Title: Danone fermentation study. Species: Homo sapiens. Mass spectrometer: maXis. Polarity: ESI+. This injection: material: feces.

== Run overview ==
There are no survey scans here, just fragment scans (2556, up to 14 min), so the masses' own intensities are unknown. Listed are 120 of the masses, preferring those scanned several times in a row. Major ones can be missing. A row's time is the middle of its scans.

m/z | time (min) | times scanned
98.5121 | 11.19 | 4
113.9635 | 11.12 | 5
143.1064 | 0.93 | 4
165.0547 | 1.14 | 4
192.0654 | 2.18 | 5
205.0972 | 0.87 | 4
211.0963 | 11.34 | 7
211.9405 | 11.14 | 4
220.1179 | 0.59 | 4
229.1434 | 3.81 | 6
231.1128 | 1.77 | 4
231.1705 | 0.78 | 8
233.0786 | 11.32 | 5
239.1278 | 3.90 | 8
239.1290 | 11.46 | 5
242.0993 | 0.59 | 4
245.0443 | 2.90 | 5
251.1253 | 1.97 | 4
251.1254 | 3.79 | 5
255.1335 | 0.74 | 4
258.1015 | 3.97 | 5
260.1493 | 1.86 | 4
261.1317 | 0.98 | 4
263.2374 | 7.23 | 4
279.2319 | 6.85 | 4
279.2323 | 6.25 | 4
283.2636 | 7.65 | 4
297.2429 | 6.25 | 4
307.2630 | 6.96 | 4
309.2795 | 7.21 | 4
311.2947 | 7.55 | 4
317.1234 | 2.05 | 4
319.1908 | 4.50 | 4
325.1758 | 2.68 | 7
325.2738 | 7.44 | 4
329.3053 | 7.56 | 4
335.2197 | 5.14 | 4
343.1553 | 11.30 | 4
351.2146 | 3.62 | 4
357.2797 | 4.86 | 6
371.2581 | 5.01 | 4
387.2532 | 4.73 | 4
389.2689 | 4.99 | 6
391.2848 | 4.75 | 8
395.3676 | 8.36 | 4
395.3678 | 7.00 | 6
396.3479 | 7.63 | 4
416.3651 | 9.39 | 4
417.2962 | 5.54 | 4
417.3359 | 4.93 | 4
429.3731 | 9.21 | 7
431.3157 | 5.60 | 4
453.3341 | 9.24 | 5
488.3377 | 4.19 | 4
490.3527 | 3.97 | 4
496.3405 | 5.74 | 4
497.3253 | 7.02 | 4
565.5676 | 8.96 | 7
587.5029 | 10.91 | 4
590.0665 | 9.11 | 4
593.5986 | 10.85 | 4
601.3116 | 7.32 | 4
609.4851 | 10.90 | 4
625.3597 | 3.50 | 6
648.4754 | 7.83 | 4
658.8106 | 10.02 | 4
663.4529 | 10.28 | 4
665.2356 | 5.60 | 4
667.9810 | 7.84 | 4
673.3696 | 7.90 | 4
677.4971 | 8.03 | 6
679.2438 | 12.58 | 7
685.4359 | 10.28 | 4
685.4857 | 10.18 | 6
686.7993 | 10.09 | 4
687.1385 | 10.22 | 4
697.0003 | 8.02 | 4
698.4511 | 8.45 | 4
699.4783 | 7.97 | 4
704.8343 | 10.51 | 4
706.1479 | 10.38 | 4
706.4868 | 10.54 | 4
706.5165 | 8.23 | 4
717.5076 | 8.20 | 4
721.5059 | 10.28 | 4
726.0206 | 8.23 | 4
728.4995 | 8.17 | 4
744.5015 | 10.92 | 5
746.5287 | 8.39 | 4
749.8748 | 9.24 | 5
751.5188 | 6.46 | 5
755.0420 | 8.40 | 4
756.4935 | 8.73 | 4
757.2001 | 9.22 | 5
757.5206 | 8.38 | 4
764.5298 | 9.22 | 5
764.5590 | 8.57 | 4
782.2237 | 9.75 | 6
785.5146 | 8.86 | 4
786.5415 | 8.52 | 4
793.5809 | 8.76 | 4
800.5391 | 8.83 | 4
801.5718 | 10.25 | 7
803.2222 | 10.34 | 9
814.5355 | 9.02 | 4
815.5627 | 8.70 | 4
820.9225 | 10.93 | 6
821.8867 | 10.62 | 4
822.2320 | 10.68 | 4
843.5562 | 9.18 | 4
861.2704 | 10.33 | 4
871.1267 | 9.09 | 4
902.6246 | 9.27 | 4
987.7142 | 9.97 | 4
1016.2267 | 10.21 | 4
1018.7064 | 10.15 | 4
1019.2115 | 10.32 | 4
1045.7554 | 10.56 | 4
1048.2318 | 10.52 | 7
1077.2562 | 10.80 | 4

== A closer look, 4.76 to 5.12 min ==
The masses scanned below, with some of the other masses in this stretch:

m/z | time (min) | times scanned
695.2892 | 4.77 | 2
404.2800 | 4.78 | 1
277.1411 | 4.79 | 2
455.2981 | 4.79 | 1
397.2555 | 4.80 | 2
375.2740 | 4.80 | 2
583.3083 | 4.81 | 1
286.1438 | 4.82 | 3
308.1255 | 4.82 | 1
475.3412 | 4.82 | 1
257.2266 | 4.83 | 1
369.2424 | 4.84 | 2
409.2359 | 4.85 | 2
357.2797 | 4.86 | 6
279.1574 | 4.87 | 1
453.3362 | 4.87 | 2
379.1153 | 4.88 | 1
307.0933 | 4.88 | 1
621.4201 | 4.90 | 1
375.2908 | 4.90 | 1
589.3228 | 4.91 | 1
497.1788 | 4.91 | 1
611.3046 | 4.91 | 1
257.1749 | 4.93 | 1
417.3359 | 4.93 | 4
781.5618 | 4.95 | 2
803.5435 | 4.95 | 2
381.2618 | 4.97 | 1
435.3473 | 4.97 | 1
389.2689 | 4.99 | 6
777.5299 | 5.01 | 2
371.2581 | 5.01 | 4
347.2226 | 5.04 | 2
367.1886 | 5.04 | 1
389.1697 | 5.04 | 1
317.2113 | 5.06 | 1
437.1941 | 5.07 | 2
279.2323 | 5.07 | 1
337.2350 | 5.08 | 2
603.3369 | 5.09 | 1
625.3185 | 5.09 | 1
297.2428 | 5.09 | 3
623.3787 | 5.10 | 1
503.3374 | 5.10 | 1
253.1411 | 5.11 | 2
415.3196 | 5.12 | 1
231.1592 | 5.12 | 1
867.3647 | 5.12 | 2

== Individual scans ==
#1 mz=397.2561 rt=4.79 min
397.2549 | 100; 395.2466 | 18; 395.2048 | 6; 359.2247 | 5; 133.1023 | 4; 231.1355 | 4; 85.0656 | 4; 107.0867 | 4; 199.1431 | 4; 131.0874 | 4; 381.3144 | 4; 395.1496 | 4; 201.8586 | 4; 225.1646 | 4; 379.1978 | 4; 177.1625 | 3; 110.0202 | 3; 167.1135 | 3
Not annotated.

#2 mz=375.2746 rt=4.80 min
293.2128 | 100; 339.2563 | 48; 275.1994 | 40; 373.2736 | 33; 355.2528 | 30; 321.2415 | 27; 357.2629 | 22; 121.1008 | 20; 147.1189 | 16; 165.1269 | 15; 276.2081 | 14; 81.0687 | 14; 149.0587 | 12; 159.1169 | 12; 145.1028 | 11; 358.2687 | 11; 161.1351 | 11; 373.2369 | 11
Precursor loses H2O to 357.2629, 3 H2O to 321.2415. Small ions: 159.1169 C12H15+, 121.1008 C9H13+.

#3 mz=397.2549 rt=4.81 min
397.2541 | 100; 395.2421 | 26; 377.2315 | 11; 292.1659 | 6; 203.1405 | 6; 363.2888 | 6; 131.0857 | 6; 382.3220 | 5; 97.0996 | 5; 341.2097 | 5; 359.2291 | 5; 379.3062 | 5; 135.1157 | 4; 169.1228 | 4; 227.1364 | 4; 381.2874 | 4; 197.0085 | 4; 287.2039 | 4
Small ions: 169.1228 C10H17O2+, 131.0857 C10H11+.

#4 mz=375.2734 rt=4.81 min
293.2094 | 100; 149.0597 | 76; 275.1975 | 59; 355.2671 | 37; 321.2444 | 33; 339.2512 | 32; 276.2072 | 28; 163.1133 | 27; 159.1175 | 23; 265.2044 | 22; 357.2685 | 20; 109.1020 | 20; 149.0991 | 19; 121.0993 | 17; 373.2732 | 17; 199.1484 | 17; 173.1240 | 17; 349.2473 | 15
Precursor loses HF to 355.2671, 2 H2O to 339.2512. Small ions: 159.1175 C12H15+.

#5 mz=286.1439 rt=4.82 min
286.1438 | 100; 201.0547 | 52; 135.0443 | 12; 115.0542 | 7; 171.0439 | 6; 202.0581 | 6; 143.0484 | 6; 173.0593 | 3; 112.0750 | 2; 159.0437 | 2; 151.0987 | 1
C17H19NO3, seen as [M+H]+. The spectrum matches Piperine, O=C(C=CC=Cc1ccc2c(c1)OCO2)N1CCCCC1 (MSI level 2). Compound class: Alkaloids and derivatives.
Annotated peaks:
- m/z 112.0750 C6H10NO+ (loss of C11H10O2)
- m/z 115.0542 C9H7+ (loss of C8H13NO3)
- m/z 135.0443 C8H7O2+ (loss of C9H13NO)
- m/z 143.0484 C10H7O+ (loss of C7H13NO2)
- m/z 159.0437 C10H7O2+ (loss of C7H13NO)
- m/z 171.0439 C11H7O2+ (loss of C6H13NO)
- m/z 173.0593 C11H9O2+ (loss of C6H11NO)
- m/z 201.0547 C12H9O3+ (loss of C5H11N)
- m/z 286.1438 precursor

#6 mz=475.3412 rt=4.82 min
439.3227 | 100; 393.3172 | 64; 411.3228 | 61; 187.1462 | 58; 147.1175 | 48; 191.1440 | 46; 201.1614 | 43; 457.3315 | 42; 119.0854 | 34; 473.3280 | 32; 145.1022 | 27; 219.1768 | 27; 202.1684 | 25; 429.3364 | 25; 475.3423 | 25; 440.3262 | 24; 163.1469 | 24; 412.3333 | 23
Composition C29H47O5+; not identified further.

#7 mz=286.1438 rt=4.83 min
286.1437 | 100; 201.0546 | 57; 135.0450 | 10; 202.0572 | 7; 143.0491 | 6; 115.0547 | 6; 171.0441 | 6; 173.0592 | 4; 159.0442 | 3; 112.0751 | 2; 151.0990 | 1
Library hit: Piperine; C17H19NO3; [M+H]+; O=C(C=CC=Cc1ccc2c(c1)OCO2)N1CCCCC1.
Annotated peaks:
- m/z 112.0751 C6H10NO+ (loss of C11H10O2)
- m/z 115.0547 C9H7+ (loss of C8H13NO3)
- m/z 143.0491 C10H7O+ (loss of C7H13NO2)
- m/z 159.0442 C10H7O2+ (loss of C7H13NO)
- m/z 171.0441 C11H7O2+ (loss of C6H13NO)
- m/z 173.0592 C11H9O2+ (loss of C6H11NO)
- m/z 201.0546 C12H9O3+ (loss of C5H11N)
- m/z 286.1437 precursor

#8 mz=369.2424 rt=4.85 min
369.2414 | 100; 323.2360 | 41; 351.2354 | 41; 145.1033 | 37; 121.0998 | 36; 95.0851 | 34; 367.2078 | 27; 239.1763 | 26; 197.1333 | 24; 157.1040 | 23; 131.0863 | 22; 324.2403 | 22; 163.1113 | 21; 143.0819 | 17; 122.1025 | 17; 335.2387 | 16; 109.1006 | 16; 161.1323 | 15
Ion formula probably C24H33O3+.

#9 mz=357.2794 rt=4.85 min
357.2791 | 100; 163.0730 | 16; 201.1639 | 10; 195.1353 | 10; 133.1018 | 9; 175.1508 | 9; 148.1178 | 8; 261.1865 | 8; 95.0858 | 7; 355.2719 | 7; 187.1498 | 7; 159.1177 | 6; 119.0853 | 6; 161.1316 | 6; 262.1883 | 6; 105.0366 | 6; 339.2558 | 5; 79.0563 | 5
Ion formula probably C24H37O2+.

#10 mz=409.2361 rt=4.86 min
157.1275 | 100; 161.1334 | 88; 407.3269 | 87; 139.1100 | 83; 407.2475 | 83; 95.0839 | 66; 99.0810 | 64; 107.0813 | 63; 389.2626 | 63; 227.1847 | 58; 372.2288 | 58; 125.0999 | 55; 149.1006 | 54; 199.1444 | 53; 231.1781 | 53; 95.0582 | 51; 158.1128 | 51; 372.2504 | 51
Ion formula probably C24H34NaO4+. Another ion of the same compound would help confirm this.

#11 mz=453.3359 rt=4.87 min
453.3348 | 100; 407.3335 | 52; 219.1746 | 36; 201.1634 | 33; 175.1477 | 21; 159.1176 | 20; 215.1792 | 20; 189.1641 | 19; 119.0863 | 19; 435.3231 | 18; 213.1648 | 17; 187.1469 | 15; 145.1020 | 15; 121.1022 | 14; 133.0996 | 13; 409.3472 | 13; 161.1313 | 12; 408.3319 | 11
Composition C30H45O3+; not identified further. A better scan would help confirm this.

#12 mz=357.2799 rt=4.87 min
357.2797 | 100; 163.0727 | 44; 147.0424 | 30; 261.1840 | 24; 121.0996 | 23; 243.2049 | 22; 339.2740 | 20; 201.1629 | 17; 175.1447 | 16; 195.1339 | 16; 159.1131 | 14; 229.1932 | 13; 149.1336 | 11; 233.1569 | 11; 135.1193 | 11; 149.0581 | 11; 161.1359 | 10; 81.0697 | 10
Ion formula probably C24H37O2+. Much of the strong signal is not assigned to this ion.

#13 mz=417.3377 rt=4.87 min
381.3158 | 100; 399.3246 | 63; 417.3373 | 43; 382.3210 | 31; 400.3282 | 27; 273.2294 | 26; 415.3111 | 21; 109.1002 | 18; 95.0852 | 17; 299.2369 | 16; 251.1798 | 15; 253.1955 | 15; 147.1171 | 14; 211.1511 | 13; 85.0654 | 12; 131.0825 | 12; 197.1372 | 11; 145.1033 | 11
Composition C27H45O3+; not identified further. Estimated probability 0.99. Class: Steroids and steroid derivatives.
Annotated peaks:
- m/z 85.0654 C5H9O+
- m/z 95.0852 C7H11+
- m/z 109.1002 C8H13+
- m/z 147.1171 C11H15+
- m/z 299.2369 C21H31O+ (loss of C6H14O2)
- m/z 381.3158 C27H41O+ (loss of 2 H2O)
- m/z 399.3246 C27H43O2+ (loss of H2O)
- m/z 417.3373 precursor
Structure candidates, most likely first:
- Calcitriol, C=C1C(=CC=C2CCCC3(C)C2CCC3C(C)CCCC(C)(C)O)CC(O)CC1O as [M+H]+ 0.10
- Secalciferol, C=C1CCC(O)CC1=CC=C1CCCC2(C)C1CCC2C(C)CCC(O)C(C)(C)O as [M+H]+ 0.06
- 5beta-Bufol, CC(CCCC(C)(O)CO)C1CCC2C3C(O)CC4CC(O)CCC4(C)C3CC(O)C12C as [M+H-2H2O]+ 0.04
- not listed 0.80

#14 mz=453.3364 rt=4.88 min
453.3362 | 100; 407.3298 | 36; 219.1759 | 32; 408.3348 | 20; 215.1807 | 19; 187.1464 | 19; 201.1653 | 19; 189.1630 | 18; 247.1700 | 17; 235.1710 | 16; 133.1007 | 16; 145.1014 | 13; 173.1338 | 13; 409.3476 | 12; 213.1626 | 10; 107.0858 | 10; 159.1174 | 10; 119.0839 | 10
Composition C30H45O3+; not identified further.

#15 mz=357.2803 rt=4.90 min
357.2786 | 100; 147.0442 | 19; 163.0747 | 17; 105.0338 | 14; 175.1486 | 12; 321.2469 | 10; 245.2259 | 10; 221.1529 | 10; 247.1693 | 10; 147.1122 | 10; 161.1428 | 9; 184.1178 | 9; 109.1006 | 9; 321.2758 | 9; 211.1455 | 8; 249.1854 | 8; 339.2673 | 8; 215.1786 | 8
Composition C24H37O2+; not identified further. A better scan would help confirm this.

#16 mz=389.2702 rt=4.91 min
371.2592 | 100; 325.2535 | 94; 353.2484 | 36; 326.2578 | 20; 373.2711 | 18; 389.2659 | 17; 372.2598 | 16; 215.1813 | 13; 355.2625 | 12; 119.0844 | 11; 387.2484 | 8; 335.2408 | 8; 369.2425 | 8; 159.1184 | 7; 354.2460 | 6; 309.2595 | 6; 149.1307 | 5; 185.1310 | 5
Ion formula probably C24H37O4+. A better scan would help confirm this. Estimated probability 0.84.
Annotated peaks:
- m/z 325.2535 C23H33O+ (loss of CH2O2 + H2O)
- m/z 353.2484 C24H33O2+ (loss of 2 H2O)
- m/z 371.2592 C24H35O3+ (loss of H2O)
- m/z 389.2659 precursor
Structure candidates for C24H36O4 [M+H]+, most likely first:
- 3,12-Diketocholanic acid, CC(CCC(=O)O)C1CCC2C3CCC4CC(=O)CCC4(C)C3CC(=O)C12C 0.10
- not listed 0.90

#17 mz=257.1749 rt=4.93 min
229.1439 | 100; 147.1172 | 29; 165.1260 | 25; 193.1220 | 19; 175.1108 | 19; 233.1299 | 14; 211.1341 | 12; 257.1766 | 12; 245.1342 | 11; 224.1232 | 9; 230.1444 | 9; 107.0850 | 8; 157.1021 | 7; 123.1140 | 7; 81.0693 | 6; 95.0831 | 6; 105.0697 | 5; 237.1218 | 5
Precursor loses C2H4 to 229.1439. Ranked ion formulas (unconfirmed): C14H25O4+, score 0.55. Top candidate: [M+H]+ of C14H24O4. If C14H25O4+: assigned product ions: 229.1439 C12H21O4+, 193.1220 C12H17O2+, 175.1108 C12H15O+, 147.1172 C11H15+, 107.0850 C8H11+, 105.0697 C8H9+, 81.0693 C6H9+.

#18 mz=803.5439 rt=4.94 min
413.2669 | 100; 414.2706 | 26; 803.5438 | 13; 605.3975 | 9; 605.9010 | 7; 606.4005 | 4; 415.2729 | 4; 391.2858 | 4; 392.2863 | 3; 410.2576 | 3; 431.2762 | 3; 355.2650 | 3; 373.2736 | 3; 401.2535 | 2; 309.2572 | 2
Composition C48H76NaO8+; not identified further. Estimated probability 1.00. Class: Steroids and steroid derivatives.

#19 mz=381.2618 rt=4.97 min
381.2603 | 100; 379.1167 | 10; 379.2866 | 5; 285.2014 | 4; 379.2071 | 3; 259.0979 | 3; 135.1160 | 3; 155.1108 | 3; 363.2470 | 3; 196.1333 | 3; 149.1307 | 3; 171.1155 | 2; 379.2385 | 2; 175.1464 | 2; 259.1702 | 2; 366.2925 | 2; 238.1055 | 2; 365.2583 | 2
Small ions: 135.1160 C10H15+.

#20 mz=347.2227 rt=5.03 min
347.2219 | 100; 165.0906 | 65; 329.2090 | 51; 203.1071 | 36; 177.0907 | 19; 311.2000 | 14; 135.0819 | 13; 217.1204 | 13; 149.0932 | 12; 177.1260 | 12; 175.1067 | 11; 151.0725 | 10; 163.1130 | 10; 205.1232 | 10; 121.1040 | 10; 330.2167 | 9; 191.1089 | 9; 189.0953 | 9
Composition C21H31O4+; not identified further. A better scan would help confirm this.

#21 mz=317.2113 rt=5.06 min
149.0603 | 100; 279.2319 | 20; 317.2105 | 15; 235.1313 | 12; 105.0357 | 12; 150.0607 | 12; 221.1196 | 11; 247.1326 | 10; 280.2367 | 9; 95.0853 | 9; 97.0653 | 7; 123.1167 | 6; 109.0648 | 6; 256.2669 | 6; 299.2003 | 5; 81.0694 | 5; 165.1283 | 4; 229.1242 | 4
Composition C20H29O3+; not identified further. Estimated probability 0.98.
Annotated peaks:
- m/z 81.0694 C6H9+
- m/z 95.0853 C7H11+
- m/z 97.0653 C6H9O+
- m/z 109.0648 C7H9O+
- m/z 123.1167 C9H15+ (loss of C11H14O3)
- m/z 149.0603 C9H9O2+ (loss of C11H20O)
- m/z 247.1326 C15H19O3+ (loss of C5H10)
- m/z 299.2003 C20H27O2+ (loss of H2O)
- m/z 317.2105 precursor
Structure candidates for C20H28O3 [M+H]+, most likely first:
- CC(C)c1cc(C=O)c(C2(C)CCCC(C)(C)C2C=O)cc1O 0.10
- CC1C2=CC(=O)OC2=CC2C1CC(O)C1C(C)(C)CCCC21C 0.03
- not listed 0.87

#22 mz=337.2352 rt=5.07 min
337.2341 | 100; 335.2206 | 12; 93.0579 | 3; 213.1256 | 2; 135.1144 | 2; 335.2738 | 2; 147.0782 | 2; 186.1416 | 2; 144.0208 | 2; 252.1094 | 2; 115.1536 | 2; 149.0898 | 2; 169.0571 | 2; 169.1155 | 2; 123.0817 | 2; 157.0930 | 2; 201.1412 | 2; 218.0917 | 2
Ion formula probably C18H34NaO4+. A better scan would help confirm this.

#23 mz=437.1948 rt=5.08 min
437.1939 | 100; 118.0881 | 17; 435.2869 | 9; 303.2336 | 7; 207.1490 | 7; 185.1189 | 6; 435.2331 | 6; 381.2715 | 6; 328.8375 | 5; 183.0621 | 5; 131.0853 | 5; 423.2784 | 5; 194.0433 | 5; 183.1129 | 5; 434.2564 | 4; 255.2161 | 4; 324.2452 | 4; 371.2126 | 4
Ion formula probably C24H30NaO6+. A better scan would help confirm this.

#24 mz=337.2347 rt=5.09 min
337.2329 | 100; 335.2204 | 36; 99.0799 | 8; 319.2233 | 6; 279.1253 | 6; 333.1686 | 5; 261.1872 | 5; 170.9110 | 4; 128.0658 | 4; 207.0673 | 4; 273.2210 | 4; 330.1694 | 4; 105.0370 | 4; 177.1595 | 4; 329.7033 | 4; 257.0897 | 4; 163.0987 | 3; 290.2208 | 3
Ion formula probably C18H34NaO4+. A better scan would help confirm this.

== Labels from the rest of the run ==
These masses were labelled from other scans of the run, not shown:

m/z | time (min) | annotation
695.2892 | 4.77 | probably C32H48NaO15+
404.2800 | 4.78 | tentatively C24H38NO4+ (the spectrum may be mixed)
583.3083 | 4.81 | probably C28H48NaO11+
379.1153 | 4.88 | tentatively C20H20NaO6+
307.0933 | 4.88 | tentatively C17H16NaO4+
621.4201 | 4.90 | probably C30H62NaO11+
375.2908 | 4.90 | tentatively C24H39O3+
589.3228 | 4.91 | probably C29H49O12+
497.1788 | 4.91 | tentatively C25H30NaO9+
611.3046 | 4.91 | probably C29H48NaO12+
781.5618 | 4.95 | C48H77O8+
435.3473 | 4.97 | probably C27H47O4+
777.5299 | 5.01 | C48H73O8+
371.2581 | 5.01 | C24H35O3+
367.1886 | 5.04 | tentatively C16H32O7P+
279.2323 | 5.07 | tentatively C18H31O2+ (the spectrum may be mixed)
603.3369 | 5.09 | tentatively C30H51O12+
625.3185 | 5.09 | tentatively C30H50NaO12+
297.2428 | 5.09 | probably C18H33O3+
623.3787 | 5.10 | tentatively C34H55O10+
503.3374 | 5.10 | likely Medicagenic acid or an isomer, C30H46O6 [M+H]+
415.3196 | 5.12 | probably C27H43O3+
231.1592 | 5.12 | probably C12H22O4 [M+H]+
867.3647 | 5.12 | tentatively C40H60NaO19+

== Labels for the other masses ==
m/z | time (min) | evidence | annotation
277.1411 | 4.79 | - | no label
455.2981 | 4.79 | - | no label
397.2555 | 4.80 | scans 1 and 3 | no label
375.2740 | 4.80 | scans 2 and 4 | no label
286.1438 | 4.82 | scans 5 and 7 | putatively Piperine, C17H19NO3 [M+H]+
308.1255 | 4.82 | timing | probably [M+Na]+ of the molecule that gives 286.1438 (putatively Piperine)
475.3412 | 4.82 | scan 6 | probably C29H47O5+
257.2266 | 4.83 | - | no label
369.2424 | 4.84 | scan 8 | tentatively C24H33O3+
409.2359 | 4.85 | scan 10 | tentatively C24H34NaO4+
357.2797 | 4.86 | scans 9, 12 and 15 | tentatively C24H37O2+
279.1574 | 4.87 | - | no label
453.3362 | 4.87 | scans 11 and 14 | probably C30H45O3+
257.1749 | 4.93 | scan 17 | no label
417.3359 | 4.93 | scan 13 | C27H45O3+
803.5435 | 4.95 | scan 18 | C48H76NaO8+
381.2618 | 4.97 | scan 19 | no label
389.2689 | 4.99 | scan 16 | tentatively C24H37O4+
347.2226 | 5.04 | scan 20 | probably C21H31O4+
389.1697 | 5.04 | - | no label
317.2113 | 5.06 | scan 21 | C20H29O3+
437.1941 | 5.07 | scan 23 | tentatively C24H30NaO6+
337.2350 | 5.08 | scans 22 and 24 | tentatively C18H34NaO4+
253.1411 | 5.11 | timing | probably [M+Na]+ of the molecule that gives 231.1592 (C12H22O4)

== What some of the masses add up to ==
- At 4.82 min, 2 masses probably come from one molecule, putatively Piperine (C17H19NO3): 286.1438 [M+H]+ and 308.1255 [M+Na]+.
- At 5.12 min, 2 masses probably come from one molecule, C12H22O4: 231.1592 [M+H]+ and 253.1411 [M+Na]+.